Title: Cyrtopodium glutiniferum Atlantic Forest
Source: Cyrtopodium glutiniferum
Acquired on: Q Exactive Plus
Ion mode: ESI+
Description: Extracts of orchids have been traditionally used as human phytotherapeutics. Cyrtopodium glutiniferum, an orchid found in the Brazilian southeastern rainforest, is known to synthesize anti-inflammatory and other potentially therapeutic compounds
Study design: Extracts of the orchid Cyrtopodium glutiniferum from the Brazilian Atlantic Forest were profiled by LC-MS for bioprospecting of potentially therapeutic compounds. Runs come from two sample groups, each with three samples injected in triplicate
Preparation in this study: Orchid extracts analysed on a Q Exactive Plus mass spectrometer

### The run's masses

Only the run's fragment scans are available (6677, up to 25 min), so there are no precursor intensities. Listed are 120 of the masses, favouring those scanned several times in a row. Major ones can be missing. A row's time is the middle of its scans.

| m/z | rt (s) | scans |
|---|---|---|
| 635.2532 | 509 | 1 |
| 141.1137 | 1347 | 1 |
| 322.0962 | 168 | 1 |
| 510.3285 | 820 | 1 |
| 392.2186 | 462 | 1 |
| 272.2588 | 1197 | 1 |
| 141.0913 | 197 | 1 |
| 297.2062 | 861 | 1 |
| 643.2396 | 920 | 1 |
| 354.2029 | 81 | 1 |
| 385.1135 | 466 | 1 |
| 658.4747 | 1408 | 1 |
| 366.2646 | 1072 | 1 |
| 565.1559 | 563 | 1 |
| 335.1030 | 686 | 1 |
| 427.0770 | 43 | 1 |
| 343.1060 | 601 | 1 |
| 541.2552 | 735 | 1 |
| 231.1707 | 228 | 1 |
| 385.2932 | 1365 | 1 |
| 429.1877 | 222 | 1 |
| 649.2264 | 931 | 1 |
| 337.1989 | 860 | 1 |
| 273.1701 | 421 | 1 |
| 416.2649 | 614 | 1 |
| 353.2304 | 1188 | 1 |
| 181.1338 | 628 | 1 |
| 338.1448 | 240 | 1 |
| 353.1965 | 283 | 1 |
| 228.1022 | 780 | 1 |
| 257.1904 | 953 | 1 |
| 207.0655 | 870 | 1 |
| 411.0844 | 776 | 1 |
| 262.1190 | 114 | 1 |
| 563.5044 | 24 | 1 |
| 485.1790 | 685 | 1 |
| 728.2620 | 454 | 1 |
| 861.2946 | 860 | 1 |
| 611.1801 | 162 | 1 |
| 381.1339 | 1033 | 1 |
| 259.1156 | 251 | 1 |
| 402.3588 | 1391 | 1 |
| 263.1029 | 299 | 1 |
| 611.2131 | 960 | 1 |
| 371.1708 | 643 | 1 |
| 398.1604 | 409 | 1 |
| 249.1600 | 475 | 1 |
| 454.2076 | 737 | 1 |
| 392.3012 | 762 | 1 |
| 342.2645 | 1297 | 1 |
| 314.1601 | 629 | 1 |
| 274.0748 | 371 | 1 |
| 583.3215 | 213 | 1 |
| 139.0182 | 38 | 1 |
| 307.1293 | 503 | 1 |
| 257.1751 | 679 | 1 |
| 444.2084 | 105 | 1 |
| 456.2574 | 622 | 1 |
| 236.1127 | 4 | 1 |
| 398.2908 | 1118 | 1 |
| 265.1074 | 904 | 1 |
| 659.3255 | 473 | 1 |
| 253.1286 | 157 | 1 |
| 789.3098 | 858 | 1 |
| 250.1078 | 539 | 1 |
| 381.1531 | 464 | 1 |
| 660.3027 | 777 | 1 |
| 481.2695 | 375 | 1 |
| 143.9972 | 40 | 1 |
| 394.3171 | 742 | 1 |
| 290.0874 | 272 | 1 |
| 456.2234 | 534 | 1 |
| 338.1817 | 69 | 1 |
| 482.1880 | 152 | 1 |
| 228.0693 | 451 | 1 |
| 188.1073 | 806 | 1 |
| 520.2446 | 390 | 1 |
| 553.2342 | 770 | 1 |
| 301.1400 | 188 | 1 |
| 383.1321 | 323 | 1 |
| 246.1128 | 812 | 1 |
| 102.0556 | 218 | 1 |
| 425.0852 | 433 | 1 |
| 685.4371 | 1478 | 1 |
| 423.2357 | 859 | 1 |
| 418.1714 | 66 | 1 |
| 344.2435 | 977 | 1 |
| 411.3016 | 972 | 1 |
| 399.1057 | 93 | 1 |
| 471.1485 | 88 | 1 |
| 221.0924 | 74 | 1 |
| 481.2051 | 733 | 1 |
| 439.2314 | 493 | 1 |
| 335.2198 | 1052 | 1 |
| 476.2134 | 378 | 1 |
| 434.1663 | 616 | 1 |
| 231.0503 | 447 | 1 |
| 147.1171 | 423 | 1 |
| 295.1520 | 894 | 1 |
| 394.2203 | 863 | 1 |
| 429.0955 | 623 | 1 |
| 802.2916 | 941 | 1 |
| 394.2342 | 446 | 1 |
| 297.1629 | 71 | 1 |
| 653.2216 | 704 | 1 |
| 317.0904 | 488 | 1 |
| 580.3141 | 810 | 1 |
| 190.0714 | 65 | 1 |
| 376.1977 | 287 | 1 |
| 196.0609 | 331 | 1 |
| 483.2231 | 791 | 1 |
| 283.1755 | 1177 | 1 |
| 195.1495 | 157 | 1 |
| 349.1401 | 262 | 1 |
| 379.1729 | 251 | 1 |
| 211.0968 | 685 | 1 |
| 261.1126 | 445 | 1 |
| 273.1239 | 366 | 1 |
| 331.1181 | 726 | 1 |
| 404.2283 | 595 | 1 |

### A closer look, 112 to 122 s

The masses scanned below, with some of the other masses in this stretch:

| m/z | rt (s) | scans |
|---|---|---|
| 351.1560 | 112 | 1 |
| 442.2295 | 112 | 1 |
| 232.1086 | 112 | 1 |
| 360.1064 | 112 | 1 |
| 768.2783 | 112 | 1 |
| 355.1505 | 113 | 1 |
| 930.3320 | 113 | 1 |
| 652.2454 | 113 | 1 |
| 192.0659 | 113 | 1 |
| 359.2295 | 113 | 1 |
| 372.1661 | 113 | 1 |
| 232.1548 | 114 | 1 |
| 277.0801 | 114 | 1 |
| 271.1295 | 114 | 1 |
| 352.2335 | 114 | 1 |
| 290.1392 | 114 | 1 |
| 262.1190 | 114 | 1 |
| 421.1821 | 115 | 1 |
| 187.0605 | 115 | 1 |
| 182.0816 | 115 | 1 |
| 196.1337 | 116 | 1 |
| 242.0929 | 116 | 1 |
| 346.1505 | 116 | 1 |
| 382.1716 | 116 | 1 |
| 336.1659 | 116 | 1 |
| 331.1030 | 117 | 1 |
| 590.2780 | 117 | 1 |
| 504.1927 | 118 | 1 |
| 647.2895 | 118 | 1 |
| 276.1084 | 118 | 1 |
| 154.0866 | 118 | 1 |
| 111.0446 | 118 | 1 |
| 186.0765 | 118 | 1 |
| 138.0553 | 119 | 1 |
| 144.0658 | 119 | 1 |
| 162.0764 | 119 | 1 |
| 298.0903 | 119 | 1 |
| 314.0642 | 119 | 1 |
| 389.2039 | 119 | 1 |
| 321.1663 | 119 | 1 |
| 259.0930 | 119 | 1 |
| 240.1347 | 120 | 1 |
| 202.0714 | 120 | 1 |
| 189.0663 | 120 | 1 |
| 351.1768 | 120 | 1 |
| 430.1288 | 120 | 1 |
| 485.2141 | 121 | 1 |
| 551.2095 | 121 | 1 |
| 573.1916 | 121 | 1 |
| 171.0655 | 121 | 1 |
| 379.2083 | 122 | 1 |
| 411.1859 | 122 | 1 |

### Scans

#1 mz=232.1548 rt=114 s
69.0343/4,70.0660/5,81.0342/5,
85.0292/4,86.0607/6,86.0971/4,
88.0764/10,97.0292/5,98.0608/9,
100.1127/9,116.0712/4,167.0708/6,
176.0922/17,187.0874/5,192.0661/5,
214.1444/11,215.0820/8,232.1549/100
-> Ion formula C11H22NO4+; adduct and structure open.
Peak formulas, by exact mass: m/z 69.0343 C4H5O+; m/z 70.0660 C4H8N+; m/z 81.0342 C5H5O+; m/z 85.0292 C4H5O2+; m/z 86.0607 C4H8NO+; m/z 86.0971 C5H12N+; m/z 88.0764 C4H10NO+; m/z 97.0292 C5H5O2+; m/z 98.0608 C5H8NO+; m/z 100.1127 C6H14N+; m/z 116.0712 C5H10NO2+; m/z 176.0922 C7H14NO4+ (C4H8 lost); m/z 214.1444 C11H20NO3+ (H2O lost); m/z 232.1549 precursor

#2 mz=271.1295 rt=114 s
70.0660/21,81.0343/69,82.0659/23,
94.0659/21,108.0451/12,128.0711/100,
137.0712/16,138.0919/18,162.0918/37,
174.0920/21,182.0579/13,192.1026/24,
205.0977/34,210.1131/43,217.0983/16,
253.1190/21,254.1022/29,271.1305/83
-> Ion formula C12H19N2O5+; adduct and structure open.
Peak formulas, by exact mass: m/z 70.0660 C4H8N+; m/z 81.0343 C5H5O+; m/z 82.0659 C5H8N+; m/z 94.0659 C6H8N+; m/z 108.0451 C6H6NO+; m/z 128.0711 C6H10NO2+; m/z 137.0712 C7H9N2O+; m/z 138.0919 C8H12NO+; m/z 162.0918 C10H12NO+; m/z 174.0920 C11H12NO+; m/z 182.0579 C9H10O4+•; m/z 192.1026 C11H14NO2+ (CH5NO3 lost); m/z 205.0977 C11H13N2O2+; m/z 210.1131 C11H16NO3+ (CH3NO2 lost); m/z 217.0983 C12H13N2O2+ (3 H2O lost); m/z 253.1190 C12H17N2O4+ (H2O lost); m/z 271.1305 precursor

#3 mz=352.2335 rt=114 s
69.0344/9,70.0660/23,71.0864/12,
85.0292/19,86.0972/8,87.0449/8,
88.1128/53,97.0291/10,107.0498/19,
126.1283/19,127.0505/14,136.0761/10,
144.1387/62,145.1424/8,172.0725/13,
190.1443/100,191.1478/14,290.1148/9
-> C16H34NO7+; most likely C16H33NO7 as [M+H]+. No structure assigned.
Peak formulas, by exact mass: m/z 69.0344 C4H5O+; m/z 70.0660 C4H8N+; m/z 71.0864 C5H11+; m/z 85.0292 C4H5O2+; m/z 86.0972 C5H12N+; m/z 87.0449 C4H7O2+; m/z 88.1128 C5H14N+; m/z 97.0291 C5H5O2+; m/z 107.0498 C7H7O+; m/z 126.1283 C8H16N+; m/z 136.0761 C8H10NO+; m/z 144.1387 C8H18NO+; m/z 190.1443 C9H20NO3+

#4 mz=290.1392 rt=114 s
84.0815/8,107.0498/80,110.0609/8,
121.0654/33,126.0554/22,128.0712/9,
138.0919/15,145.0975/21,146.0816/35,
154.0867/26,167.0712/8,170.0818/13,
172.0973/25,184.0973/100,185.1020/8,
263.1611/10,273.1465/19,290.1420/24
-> Ion formula C16H20NO4+; adduct and structure open.
Peak formulas, by exact mass: m/z 84.0815 C5H10N+; m/z 107.0498 C7H7O+; m/z 110.0609 C6H8NO+; m/z 121.0654 C8H9O+; m/z 126.0554 C6H8NO2+; m/z 128.0712 C6H10NO2+; m/z 138.0919 C8H12NO+; m/z 146.0816 C6H12NO3+; m/z 154.0867 C8H12NO2+; m/z 167.0712 C9H11O3+; m/z 170.0818 C8H12NO3+; m/z 172.0973 C8H14NO3+; m/z 184.0973 C9H14NO3+; m/z 290.1420 precursor

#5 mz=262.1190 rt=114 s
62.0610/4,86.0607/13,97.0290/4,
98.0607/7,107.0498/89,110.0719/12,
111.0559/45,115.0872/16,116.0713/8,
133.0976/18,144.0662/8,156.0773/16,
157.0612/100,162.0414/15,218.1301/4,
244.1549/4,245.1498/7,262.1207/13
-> C13H16N3O3+; most likely C13H15N3O3 as [M+H]+. No structure assigned.
Peak formulas, by exact mass: m/z 62.0610 C2H8NO+; m/z 86.0607 C4H8NO+; m/z 97.0290 C5H5O2+; m/z 98.0607 C5H8NO+; m/z 107.0498 C7H7O+; m/z 110.0719 C5H8N3+; m/z 111.0559 C5H7N2O+; m/z 115.0872 C5H11N2O+; m/z 116.0713 C5H10NO2+; m/z 144.0662 C6H10NO3+; m/z 156.0773 C6H10N3O2+; m/z 157.0612 C6H9N2O3+; m/z 218.1301 C12H16N3O+ (CO2 lost); m/z 262.1207 precursor
Possible structures for C13H15N3O3 [M+H]+ (probability): O=C(O)C(Cc1cnc[nH]1)NCc1ccc(O)cc1 (0.10); not listed (0.90)

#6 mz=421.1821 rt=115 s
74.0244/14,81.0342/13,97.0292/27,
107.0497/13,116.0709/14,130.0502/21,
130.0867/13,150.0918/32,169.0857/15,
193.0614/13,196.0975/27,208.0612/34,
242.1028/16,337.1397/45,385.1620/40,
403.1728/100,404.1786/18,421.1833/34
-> Formula C17H28N2O10 ([M+H]+), rings plus double bonds: 5. No structure assigned.
Peak formulas, by exact mass: m/z 74.0244 C2H4NO2+; m/z 81.0342 C5H5O+; m/z 97.0292 C5H5O2+; m/z 107.0497 C7H7O+; m/z 116.0709 C5H10NO2+; m/z 130.0502 C5H8NO3+; m/z 130.0867 C6H12NO2+; m/z 150.0918 C9H12NO+; m/z 193.0614 C9H9N2O3+; m/z 196.0975 C10H14NO3+; m/z 208.0612 C10H10NO4+; m/z 242.1028 C11H16NO5+; m/z 385.1620 C17H25N2O8+ (2 H2O lost); m/z 403.1728 C17H27N2O9+ (H2O lost); m/z 421.1833 precursor

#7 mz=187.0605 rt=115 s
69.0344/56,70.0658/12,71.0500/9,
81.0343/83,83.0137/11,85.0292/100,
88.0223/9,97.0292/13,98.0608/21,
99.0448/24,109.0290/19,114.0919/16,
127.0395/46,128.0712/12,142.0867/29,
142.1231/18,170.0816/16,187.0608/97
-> Neutral losses: C2H4O2 to 127.0395. Low-mass fragments fit 127.0395 C6H7O3+, 109.0290 C6H5O2+, 99.0448 C5H7O2+, 97.0292 C5H5O2+, 85.0292 C4H5O2+, 83.0137 C4H3O2+, 81.0343 C5H5O+, 71.0500 C4H7O+, 69.0344 C4H5O+. No confident formula. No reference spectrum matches.

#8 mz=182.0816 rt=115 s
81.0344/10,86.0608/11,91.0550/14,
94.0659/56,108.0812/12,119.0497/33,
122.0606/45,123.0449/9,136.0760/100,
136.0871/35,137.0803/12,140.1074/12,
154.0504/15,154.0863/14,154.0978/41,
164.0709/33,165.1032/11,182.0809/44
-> C9H12NO3+; most likely C9H11NO3 as [M+H]+. No structure assigned.
Peak formulas, by exact mass: m/z 81.0344 C5H5O+; m/z 86.0608 C4H8NO+ (C5H4O2 lost); m/z 91.0550 C7H7+ (C2H5NO3 lost); m/z 94.0659 C6H8N+ (C3H4O3 lost); m/z 108.0812 C7H10N+ (C2H2O3 lost); m/z 119.0497 C8H7O+ (CH5NO2 lost); m/z 122.0606 C7H8NO+ (C2H4O2 lost); m/z 123.0449 C7H7O2+ (C2H5NO lost); m/z 136.0760 C8H10NO+ (CH2O2 lost); m/z 154.0504 C7H8NO3+ (C2H4 lost); m/z 154.0863 C8H12NO2+ (CO lost); m/z 164.0709 C9H10NO2+ (H2O lost); m/z 182.0809 precursor
Possible structures for C9H11NO3 [M+H]+ (probability): Tyrosine, NC(Cc1ccc(O)cc1)C(=O)O (0.16); N-but-2-enoyl-N-formylbut-2-enamide, CC=CC(=O)N(C=O)C(=O)C=CC (0.05); not listed (0.79)

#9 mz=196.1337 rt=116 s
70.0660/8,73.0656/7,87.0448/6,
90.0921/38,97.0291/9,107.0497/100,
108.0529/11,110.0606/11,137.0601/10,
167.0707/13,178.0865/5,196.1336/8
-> Ion formula C11H18NO2+; adduct and structure open.
Peak formulas, by exact mass: m/z 70.0660 C4H8N+; m/z 73.0656 C4H9O+; m/z 87.0448 C4H7O2+; m/z 90.0921 C4H12NO+; m/z 97.0291 C5H5O2+ (C6H13N lost); m/z 107.0497 C7H7O+ (C4H11NO lost); m/z 110.0606 C6H8NO+ (C5H10O lost); m/z 137.0601 C8H9O2+ (C3H9N lost); m/z 196.1336 precursor

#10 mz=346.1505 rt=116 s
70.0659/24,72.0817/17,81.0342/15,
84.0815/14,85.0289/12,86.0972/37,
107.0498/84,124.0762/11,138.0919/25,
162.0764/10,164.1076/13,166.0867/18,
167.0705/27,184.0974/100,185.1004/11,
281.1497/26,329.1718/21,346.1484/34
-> Ion formula C15H24NO8+; adduct and structure open.
Peak formulas, by exact mass: m/z 70.0659 C4H8N+; m/z 72.0817 C4H10N+; m/z 81.0342 C5H5O+; m/z 84.0815 C5H10N+; m/z 85.0289 C4H5O2+; m/z 86.0972 C5H12N+; m/z 107.0498 C7H7O+; m/z 124.0762 C7H10NO+; m/z 138.0919 C8H12NO+; m/z 162.0764 C6H12NO4+; m/z 164.1076 C10H14NO+; m/z 166.0867 C9H12NO2+; m/z 167.0705 C9H11O3+; m/z 184.0974 C9H14NO3+; m/z 346.1484 precursor

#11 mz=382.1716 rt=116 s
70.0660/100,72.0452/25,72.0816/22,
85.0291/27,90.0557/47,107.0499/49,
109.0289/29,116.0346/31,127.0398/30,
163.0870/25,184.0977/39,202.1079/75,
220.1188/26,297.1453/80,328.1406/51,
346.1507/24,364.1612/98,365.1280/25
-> C15H28NO10+; most likely C15H27NO10 as [M+H]+. No structure assigned.
Peak formulas, by exact mass: m/z 70.0660 C4H8N+; m/z 72.0452 C3H6NO+; m/z 72.0816 C4H10N+; m/z 85.0291 C4H5O2+; m/z 90.0557 C3H8NO2+; m/z 107.0499 C7H7O+; m/z 109.0289 C6H5O2+; m/z 116.0346 C4H6NO3+; m/z 127.0398 C6H7O3+; m/z 184.0977 C9H14NO3+; m/z 202.1079 C9H16NO4+; m/z 220.1188 C9H18NO5+; m/z 328.1406 C15H22NO7+ (3 H2O lost); m/z 346.1507 C15H24NO8+ (2 H2O lost); m/z 364.1612 C15H26NO9+ (H2O lost)

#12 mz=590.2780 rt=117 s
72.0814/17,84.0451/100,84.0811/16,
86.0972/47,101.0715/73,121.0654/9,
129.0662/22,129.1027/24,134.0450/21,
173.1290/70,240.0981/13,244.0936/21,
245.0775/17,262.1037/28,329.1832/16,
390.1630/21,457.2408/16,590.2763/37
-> Low-mass fragments fit 173.1290 C8H17N2O2+, 129.1027 C6H13N2O+, 129.0662 C5H9N2O2+, 121.0654 C8H9O+, 101.0715 C4H9N2O+, 86.0972 C5H12N+, 84.0811 C5H10N+, 84.0451 C4H6NO+, 72.0814 C4H10N+. Often a marker: 86.0972 (leucine or isoleucine immonium), 84.0811 (lysine or pipecolate immonium), 84.0451 (glutamate or glutamine fragment); isomers are possible. No confident formula. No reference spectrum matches.

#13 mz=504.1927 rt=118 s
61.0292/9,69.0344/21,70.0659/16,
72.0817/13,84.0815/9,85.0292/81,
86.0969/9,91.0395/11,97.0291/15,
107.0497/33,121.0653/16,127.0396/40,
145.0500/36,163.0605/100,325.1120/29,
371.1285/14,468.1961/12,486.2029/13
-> Best ion formula, uncertain: C18H34NO15+.
Peak formulas, by exact mass: m/z 61.0292 C2H5O2+; m/z 69.0344 C4H5O+; m/z 85.0292 C4H5O2+; m/z 91.0395 C3H7O3+; m/z 97.0291 C5H5O2+; m/z 107.0497 C7H7O+; m/z 121.0653 C8H9O+; m/z 127.0396 C6H7O3+; m/z 145.0500 C6H9O4+; m/z 163.0605 C6H11O5+

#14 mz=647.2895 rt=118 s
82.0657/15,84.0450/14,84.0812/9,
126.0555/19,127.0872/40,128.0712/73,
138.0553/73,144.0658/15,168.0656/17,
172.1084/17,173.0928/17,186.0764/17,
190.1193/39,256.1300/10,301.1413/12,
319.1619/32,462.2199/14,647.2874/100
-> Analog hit: (NAM)-Aem(NH2) | CC(=O)NC1C(O)OC(CO)C(O)C1OC(C)C(=O)NC(C)C(=O)NC(CCC(=O)NC(CCCC(N)C(N)=O)C(=O)O)C(=O)O | [M+H]+ | delta -18.0106 | -H2O. That gives C26H43N6O13+. The scaffold is a hypothesis.
Peak formulas, by exact mass: m/z 84.0450 C4H6NO+; m/z 126.0555 C6H8NO2+; m/z 127.0872 C6H11N2O+; m/z 128.0712 C6H10NO2+; m/z 138.0553 C7H8NO2+; m/z 144.0658 C6H10NO3+; m/z 168.0656 C8H10NO3+; m/z 172.1084 C7H14N3O2+; m/z 173.0928 C7H13N2O3+; m/z 186.0764 C8H12NO4+; m/z 190.1193 C7H16N3O3+; m/z 256.1300 C11H18N3O4+; m/z 301.1413 C13H21N2O6+; m/z 462.2199 C17H36NO13+; m/z 647.2874 precursor

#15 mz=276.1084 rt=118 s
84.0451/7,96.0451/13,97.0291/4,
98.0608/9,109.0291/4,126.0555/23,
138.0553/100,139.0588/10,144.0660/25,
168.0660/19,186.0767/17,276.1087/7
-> Ion formula C11H18NO7+; adduct and structure open. Class: Organooxygen compounds.
Peak formulas, by exact mass: m/z 84.0451 C4H6NO+; m/z 96.0451 C5H6NO+; m/z 97.0291 C5H5O2+; m/z 98.0608 C5H8NO+; m/z 109.0291 C6H5O2+; m/z 126.0555 C6H8NO2+; m/z 138.0553 C7H8NO2+; m/z 144.0660 C6H10NO3+; m/z 168.0660 C8H10NO3+; m/z 186.0767 C8H12NO4+ (C3H6O3 lost); m/z 276.1087 precursor

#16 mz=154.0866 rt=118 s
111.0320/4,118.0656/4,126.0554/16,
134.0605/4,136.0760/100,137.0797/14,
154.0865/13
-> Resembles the [M+H]+ spectrum of 5-acetyl-2,6-dimethyl-2,3-dihydro-1H-pyridin-4-one (CC(=O)C1=C(C)NC(C)CC1=O, m/z 168.1019); the precursor differs by -CH2. Ion C8H12NO2+, neutral C8H11NO2. The link is tentative.
Peak formulas, by exact mass: m/z 118.0656 C8H8N+ (2 H2O lost); m/z 136.0760 C8H10NO+ (H2O lost); m/z 154.0865 precursor

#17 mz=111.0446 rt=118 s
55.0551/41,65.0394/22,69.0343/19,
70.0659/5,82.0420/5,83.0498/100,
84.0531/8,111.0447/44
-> C6H7O2+; most likely C6H6O2 as [M+H]+. No structure assigned.
Peak formulas, by exact mass: m/z 55.0551 C4H7+ (C2O2 lost); m/z 65.0394 C5H5+ (CH2O2 lost); m/z 69.0343 C4H5O+ (C2H2O lost); m/z 83.0498 C5H7O+ (CO lost); m/z 111.0447 precursor
Possible structures for C6H6O2 [M+H]+ (probability): 2-Furanacetaldehyde, O=CCc1ccco1 (0.12); Hydroquinone, Oc1ccc(O)cc1 (0.05); Resorcinol, Oc1cccc(O)c1 (0.04); 2-(furan-3-yl)acetaldehyde, O=CCc1ccoc1 (0.03); not listed (0.76)

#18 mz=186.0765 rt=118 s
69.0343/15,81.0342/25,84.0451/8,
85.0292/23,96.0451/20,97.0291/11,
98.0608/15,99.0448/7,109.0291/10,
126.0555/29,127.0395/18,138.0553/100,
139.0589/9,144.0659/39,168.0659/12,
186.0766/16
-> Ion formula C8H12NO4+; adduct and structure open. Class: Organooxygen compounds.
Peak formulas, by exact mass: m/z 69.0343 C4H5O+; m/z 81.0342 C5H5O+; m/z 84.0451 C4H6NO+; m/z 85.0292 C4H5O2+; m/z 96.0451 C5H6NO+ (C3H6O3 lost); m/z 97.0291 C5H5O2+ (C3H7NO2 lost); m/z 98.0608 C5H8NO+ (C3H4O3 lost); m/z 99.0448 C5H7O2+ (C3H5NO2 lost); m/z 109.0291 C6H5O2+ (C2H7NO2 lost); m/z 126.0555 C6H8NO2+ (C2H4O2 lost); m/z 127.0395 C6H7O3+ (C2H5NO lost); m/z 138.0553 C7H8NO2+ (CH4O2 lost); m/z 144.0659 C6H10NO3+ (C2H2O lost); m/z 168.0659 C8H10NO3+ (H2O lost); m/z 186.0766 precursor

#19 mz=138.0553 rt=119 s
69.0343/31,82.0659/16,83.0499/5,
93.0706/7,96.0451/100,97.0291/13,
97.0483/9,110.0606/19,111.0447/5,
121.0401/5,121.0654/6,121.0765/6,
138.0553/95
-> Ion formula C7H8NO2+; adduct and structure open. May be an in-source fragment.
Peak formulas, by exact mass: m/z 69.0343 C4H5O+ (C3H3NO lost); m/z 82.0659 C5H8N+ (C2O2 lost); m/z 83.0499 C5H7O+ (C2HNO lost); m/z 96.0451 C5H6NO+ (C2H2O lost); m/z 97.0291 C5H5O2+ (C2H3N lost); m/z 110.0606 C6H8NO+ (CO lost); m/z 111.0447 C6H7O2+ (HCN lost); m/z 138.0553 precursor

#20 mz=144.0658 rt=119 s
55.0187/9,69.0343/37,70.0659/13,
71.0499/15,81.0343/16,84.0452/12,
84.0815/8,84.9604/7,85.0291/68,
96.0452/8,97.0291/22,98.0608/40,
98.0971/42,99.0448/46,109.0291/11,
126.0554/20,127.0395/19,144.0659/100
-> Ion formula C6H10NO3+; adduct and structure open. May be an in-source fragment.
Peak formulas, by exact mass: m/z 55.0187 C3H3O+ (C3H7NO2 lost); m/z 69.0343 C4H5O+ (C2H5NO2 lost); m/z 70.0659 C4H8N+ (C2H2O3 lost); m/z 71.0499 C4H7O+ (C2H3NO2 lost); m/z 81.0343 C5H5O+ (CH5NO2 lost); m/z 84.0452 C4H6NO+ (C2H4O2 lost); m/z 85.0291 C4H5O2+ (C2H5NO lost); m/z 96.0452 C5H6NO+ (CH4O2 lost); m/z 97.0291 C5H5O2+ (CH5NO lost); m/z 98.0608 C5H8NO+ (CH2O2 lost); m/z 99.0448 C5H7O2+ (CH3NO lost); m/z 109.0291 C6H5O2+ (H2O + NH3 lost); m/z 126.0554 C6H8NO2+ (H2O lost); m/z 127.0395 C6H7O3+ (NH3 lost); m/z 144.0659 precursor

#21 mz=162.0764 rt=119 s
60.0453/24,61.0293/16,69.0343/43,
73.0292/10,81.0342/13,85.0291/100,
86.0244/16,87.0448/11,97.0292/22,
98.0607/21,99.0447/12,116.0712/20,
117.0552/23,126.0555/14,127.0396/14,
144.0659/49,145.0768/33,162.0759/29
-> Ion formula C6H12NO4+; adduct and structure open.
Peak formulas, by exact mass: m/z 60.0453 C2H6NO+; m/z 61.0293 C2H5O2+; m/z 69.0343 C4H5O+ (C2H7NO3 lost); m/z 73.0292 C3H5O2+ (C3H7NO2 lost); m/z 81.0342 C5H5O+; m/z 85.0291 C4H5O2+ (C2H7NO2 lost); m/z 86.0244 C3H4NO2+ (C3H8O2 lost); m/z 87.0448 C4H7O2+ (C2H5NO2 lost); m/z 97.0292 C5H5O2+; m/z 98.0607 C5H8NO+ (CH2O2 + H2O lost); m/z 99.0447 C5H7O2+ (CH5NO2 lost); m/z 116.0712 C5H10NO2+ (CH2O2 lost); m/z 117.0552 C5H9O3+ (CH3NO lost); m/z 126.0555 C6H8NO2+ (2 H2O lost); m/z 127.0396 C6H7O3+ (H2O + NH3 lost); m/z 144.0659 C6H10NO3+ (H2O lost); m/z 162.0759 precursor

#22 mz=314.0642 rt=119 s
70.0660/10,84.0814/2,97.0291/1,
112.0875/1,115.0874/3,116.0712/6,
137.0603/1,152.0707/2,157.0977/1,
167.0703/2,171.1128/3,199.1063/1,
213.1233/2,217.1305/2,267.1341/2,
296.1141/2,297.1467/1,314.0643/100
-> Ion formula C11H17KNO7+; adduct and structure open. This ion alone may not settle the call.
Peak formulas, by exact mass: m/z 70.0660 C4H8N+; m/z 84.0814 C5H10N+; m/z 97.0291 C5H5O2+; m/z 116.0712 C5H10NO2+; m/z 137.0603 C8H9O2+; m/z 152.0707 C8H10NO2+; m/z 167.0703 C9H11O3+; m/z 314.0643 precursor

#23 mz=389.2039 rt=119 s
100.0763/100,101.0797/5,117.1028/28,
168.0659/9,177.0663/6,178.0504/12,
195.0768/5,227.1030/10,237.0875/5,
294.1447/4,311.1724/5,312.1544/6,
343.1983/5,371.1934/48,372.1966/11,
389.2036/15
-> C16H29N4O7+; most likely C16H28N4O7 as [M+H]+. No structure assigned.
Peak formulas, by exact mass: m/z 100.0763 C5H10NO+; m/z 117.1028 C5H13N2O+; m/z 168.0659 C8H10NO3+; m/z 177.0663 C9H9N2O2+; m/z 178.0504 C9H8NO3+; m/z 195.0768 C9H11N2O3+; m/z 227.1030 C10H15N2O4+; m/z 311.1724 C14H23N4O4+ (C2H6O3 lost); m/z 371.1934 C16H27N4O6+ (H2O lost); m/z 389.2036 precursor
Possible structures for C16H28N4O7 [M+H]+ (probability): CC(=O)NCCCNC(=O)CC(O)(CC(=O)NCCCNC(C)=O)C(=O)O (in silico) (0.21); not listed (0.79)

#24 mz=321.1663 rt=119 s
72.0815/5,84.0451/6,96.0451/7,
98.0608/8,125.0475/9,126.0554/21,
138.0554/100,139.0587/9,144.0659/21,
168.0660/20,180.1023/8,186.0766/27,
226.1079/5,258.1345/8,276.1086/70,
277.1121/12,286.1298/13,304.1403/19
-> Ion formula C13H25N2O7+; adduct and structure open. Class: Organooxygen compounds.
Peak formulas, by exact mass: m/z 72.0815 C4H10N+; m/z 84.0451 C4H6NO+; m/z 96.0451 C5H6NO+; m/z 98.0608 C5H8NO+; m/z 126.0554 C6H8NO2+; m/z 138.0554 C7H8NO2+; m/z 144.0659 C6H10NO3+; m/z 168.0660 C8H10NO3+; m/z 180.1023 C10H14NO2+; m/z 186.0766 C8H12NO4+; m/z 226.1079 C11H16NO4+; m/z 258.1345 C12H20NO5+ (CH5NO2 lost); m/z 276.1086 C11H18NO7+ (C2H7N lost); m/z 286.1298 C13H20NO6+ (H2O + NH3 lost); m/z 304.1403 C13H22NO7+ (NH3 lost)

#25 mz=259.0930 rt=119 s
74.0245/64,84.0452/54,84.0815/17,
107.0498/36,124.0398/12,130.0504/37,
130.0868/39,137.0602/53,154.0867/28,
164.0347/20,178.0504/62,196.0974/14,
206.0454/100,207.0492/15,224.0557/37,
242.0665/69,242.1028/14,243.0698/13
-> Ion formula C10H15N2O6+; adduct and structure open.
Peak formulas, by exact mass: m/z 74.0245 C2H4NO2+; m/z 84.0452 C4H6NO+; m/z 84.0815 C5H10N+; m/z 107.0498 C7H7O+; m/z 124.0398 C6H6NO2+; m/z 130.0504 C5H8NO3+; m/z 130.0868 C6H12NO2+; m/z 137.0602 C8H9O2+; m/z 154.0867 C8H12NO2+; m/z 164.0347 C8H6NO3+; m/z 178.0504 C9H8NO3+; m/z 206.0454 C10H8NO4+ (2 H2O + NH3 lost); m/z 224.0557 C10H10NO5+ (H2O + NH3 lost); m/z 242.0665 C10H12NO6+ (NH3 lost)

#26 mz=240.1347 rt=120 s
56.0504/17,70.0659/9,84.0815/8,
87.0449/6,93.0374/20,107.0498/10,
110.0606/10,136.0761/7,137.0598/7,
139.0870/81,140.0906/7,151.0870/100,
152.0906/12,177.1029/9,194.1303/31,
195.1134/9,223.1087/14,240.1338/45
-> Best ion formula, uncertain: C11H18N3O3+.
Peak formulas, by exact mass: m/z 56.0504 C3H6N+; m/z 70.0659 C4H8N+; m/z 84.0815 C5H10N+; m/z 87.0449 C4H7O2+; m/z 107.0498 C7H7O+; m/z 110.0606 C6H8NO+; m/z 136.0761 C8H10NO+; m/z 137.0598 C8H9O2+; m/z 139.0870 C7H11N2O+; m/z 151.0870 C8H11N2O+ (C3H7NO2 lost); m/z 177.1029 C10H13N2O+ (CH5NO2 lost); m/z 194.1303 C10H16N3O+ (CH2O2 lost); m/z 195.1134 C10H15N2O2+ (CH3NO lost); m/z 223.1087 C11H15N2O3+ (NH3 lost); m/z 240.1338 precursor

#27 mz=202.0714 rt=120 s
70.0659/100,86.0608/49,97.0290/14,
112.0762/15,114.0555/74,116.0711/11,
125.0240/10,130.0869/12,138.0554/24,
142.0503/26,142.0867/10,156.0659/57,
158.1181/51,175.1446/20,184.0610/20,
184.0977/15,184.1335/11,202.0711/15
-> C8H12NO5+; most likely C8H11NO5 as [M+H]+. No structure assigned.
Peak formulas, by exact mass: m/z 70.0659 C4H8N+; m/z 86.0608 C4H8NO+; m/z 97.0290 C5H5O2+; m/z 112.0762 C6H10NO+ (C2H2O4 lost); m/z 114.0555 C5H8NO2+ (C3H4O3 lost); m/z 116.0711 C5H10NO2+ (C3H2O3 lost); m/z 125.0240 C6H5O3+ (C2H7NO2 lost); m/z 130.0869 C6H12NO2+ (C2O3 lost); m/z 138.0554 C7H8NO2+ (CH2O2 + H2O lost); m/z 142.0503 C6H8NO3+ (C2H4O2 lost); m/z 156.0659 C7H10NO3+ (CH2O2 lost); m/z 184.0610 C8H10NO4+ (H2O lost); m/z 202.0711 precursor
Possible structures for C8H11NO5 [M+H]+ (probability): 1-(2-carboxyacetyl)pyrrolidine-2-carboxylic acid, O=C(O)CC(=O)N1CCCC1C(=O)O (0.29); not listed (0.71)

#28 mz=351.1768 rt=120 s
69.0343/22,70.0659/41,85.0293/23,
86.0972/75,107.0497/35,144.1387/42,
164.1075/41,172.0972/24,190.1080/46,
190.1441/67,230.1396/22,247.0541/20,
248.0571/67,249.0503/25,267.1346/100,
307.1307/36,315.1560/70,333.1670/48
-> C14H27N2O8+; most likely C14H26N2O8 as [M+H]+. No structure assigned.
Peak formulas, by exact mass: m/z 69.0343 C4H5O+; m/z 70.0659 C4H8N+; m/z 85.0293 C4H5O2+; m/z 86.0972 C5H12N+; m/z 107.0497 C7H7O+; m/z 144.1387 C8H18NO+; m/z 164.1075 C10H14NO+; m/z 172.0972 C8H14NO3+; m/z 190.1080 C8H16NO4+; m/z 190.1441 C9H20NO3+; m/z 230.1396 C11H20NO4+; m/z 267.1346 C13H19N2O4+; m/z 315.1560 C14H23N2O6+ (2 H2O lost); m/z 333.1670 C14H25N2O7+ (H2O lost)

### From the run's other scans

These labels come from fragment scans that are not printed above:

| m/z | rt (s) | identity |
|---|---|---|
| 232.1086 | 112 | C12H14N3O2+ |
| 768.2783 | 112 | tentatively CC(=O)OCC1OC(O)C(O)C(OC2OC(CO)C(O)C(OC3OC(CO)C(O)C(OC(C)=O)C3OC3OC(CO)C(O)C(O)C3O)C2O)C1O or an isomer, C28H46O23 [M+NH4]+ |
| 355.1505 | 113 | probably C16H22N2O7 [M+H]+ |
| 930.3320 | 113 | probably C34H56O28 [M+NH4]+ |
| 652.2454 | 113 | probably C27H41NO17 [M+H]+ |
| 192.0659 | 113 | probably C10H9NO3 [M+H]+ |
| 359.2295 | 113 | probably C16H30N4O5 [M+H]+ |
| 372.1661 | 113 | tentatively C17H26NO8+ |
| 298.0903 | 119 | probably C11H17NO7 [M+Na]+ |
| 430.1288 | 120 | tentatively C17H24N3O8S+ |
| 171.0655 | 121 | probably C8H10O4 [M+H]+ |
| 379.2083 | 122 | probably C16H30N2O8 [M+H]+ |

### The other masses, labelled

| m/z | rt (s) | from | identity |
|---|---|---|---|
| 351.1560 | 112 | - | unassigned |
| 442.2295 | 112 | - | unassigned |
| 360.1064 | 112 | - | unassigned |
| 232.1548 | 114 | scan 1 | C11H22NO4+ |
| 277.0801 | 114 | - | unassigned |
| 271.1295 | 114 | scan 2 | C12H19N2O5+ |
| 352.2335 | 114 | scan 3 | probably C16H33NO7 [M+H]+ |
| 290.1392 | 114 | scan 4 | C16H20NO4+ |
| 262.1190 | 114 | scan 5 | probably C13H15N3O3 [M+H]+ |
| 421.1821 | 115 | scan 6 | probably C17H28N2O10 [M+H]+ |
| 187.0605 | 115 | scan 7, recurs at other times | unassigned (perhaps background, or a peak's tail) |
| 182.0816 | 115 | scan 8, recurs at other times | probably C9H11NO3 [M+H]+ (perhaps background, or a peak's tail) |
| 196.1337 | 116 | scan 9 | C11H18NO2+ |
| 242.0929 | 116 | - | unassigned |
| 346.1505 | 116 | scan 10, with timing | probably [M+H-2H2O]+ of the molecule that gives 382.1716 (C15H27NO10) |
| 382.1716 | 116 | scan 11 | probably C15H27NO10 [M+H]+ |
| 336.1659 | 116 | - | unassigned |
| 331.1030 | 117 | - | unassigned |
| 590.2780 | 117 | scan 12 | unassigned |
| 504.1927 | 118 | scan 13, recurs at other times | tentatively C18H34NO15+ (perhaps background, or a peak's tail) |
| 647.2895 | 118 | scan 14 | C26H43N6O13+ |
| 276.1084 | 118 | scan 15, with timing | probably [M+H]+ of the molecule that gives 298.0903 (C11H17NO7) |
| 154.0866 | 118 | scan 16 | probably C8H11NO2 [M+H]+ |
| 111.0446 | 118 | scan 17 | probably C6H6O2 [M+H]+ |
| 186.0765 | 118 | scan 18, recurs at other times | C8H12NO4+ (perhaps background, or a peak's tail) |
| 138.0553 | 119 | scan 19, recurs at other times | C7H8NO2+ (perhaps background, or a peak's tail) |
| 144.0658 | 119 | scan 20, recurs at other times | C6H10NO3+ (perhaps background, or a peak's tail) |
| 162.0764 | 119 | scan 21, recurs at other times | C6H12NO4+ (perhaps background, or a peak's tail) |
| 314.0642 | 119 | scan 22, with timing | probably [M+K]+ of the molecule that gives 298.0903 (C11H17NO7) |
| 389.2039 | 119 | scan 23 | probably C16H28N4O7 [M+H]+ |
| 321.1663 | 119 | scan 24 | C13H25N2O7+ |
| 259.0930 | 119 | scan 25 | C10H15N2O6+ |
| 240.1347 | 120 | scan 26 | tentatively C11H18N3O3+ |
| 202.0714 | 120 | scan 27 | probably C8H11NO5 [M+H]+ |
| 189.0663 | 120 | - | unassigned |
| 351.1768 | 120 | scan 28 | probably C14H26N2O8 [M+H]+ |
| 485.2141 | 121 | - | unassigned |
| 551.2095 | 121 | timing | probably [2M+H]+ of the molecule that gives 298.0903 (C11H17NO7) |
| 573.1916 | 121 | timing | probably [2M+Na]+ of the molecule that gives 298.0903 (C11H17NO7) |
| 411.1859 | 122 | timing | probably [M+Na]+ of the molecule that gives 389.2039 (C16H28N4O7) |

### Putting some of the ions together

- At 116 s, 2 masses probably come from one molecule, C15H27NO10: 382.1716 [M+H]+ and 346.1505 [M+H-2H2O]+.
- At 119 s, 5 masses probably come from one molecule, C11H17NO7: 298.0903 [M+Na]+, 276.1084 [M+H]+, 314.0642 [M+K]+, 551.2095 [2M+H]+ and 573.1916 [2M+Na]+.
- At 119 s, 2 masses probably come from one molecule, C16H28N4O7: 389.2039 [M+H]+ and 411.1859 [M+Na]+.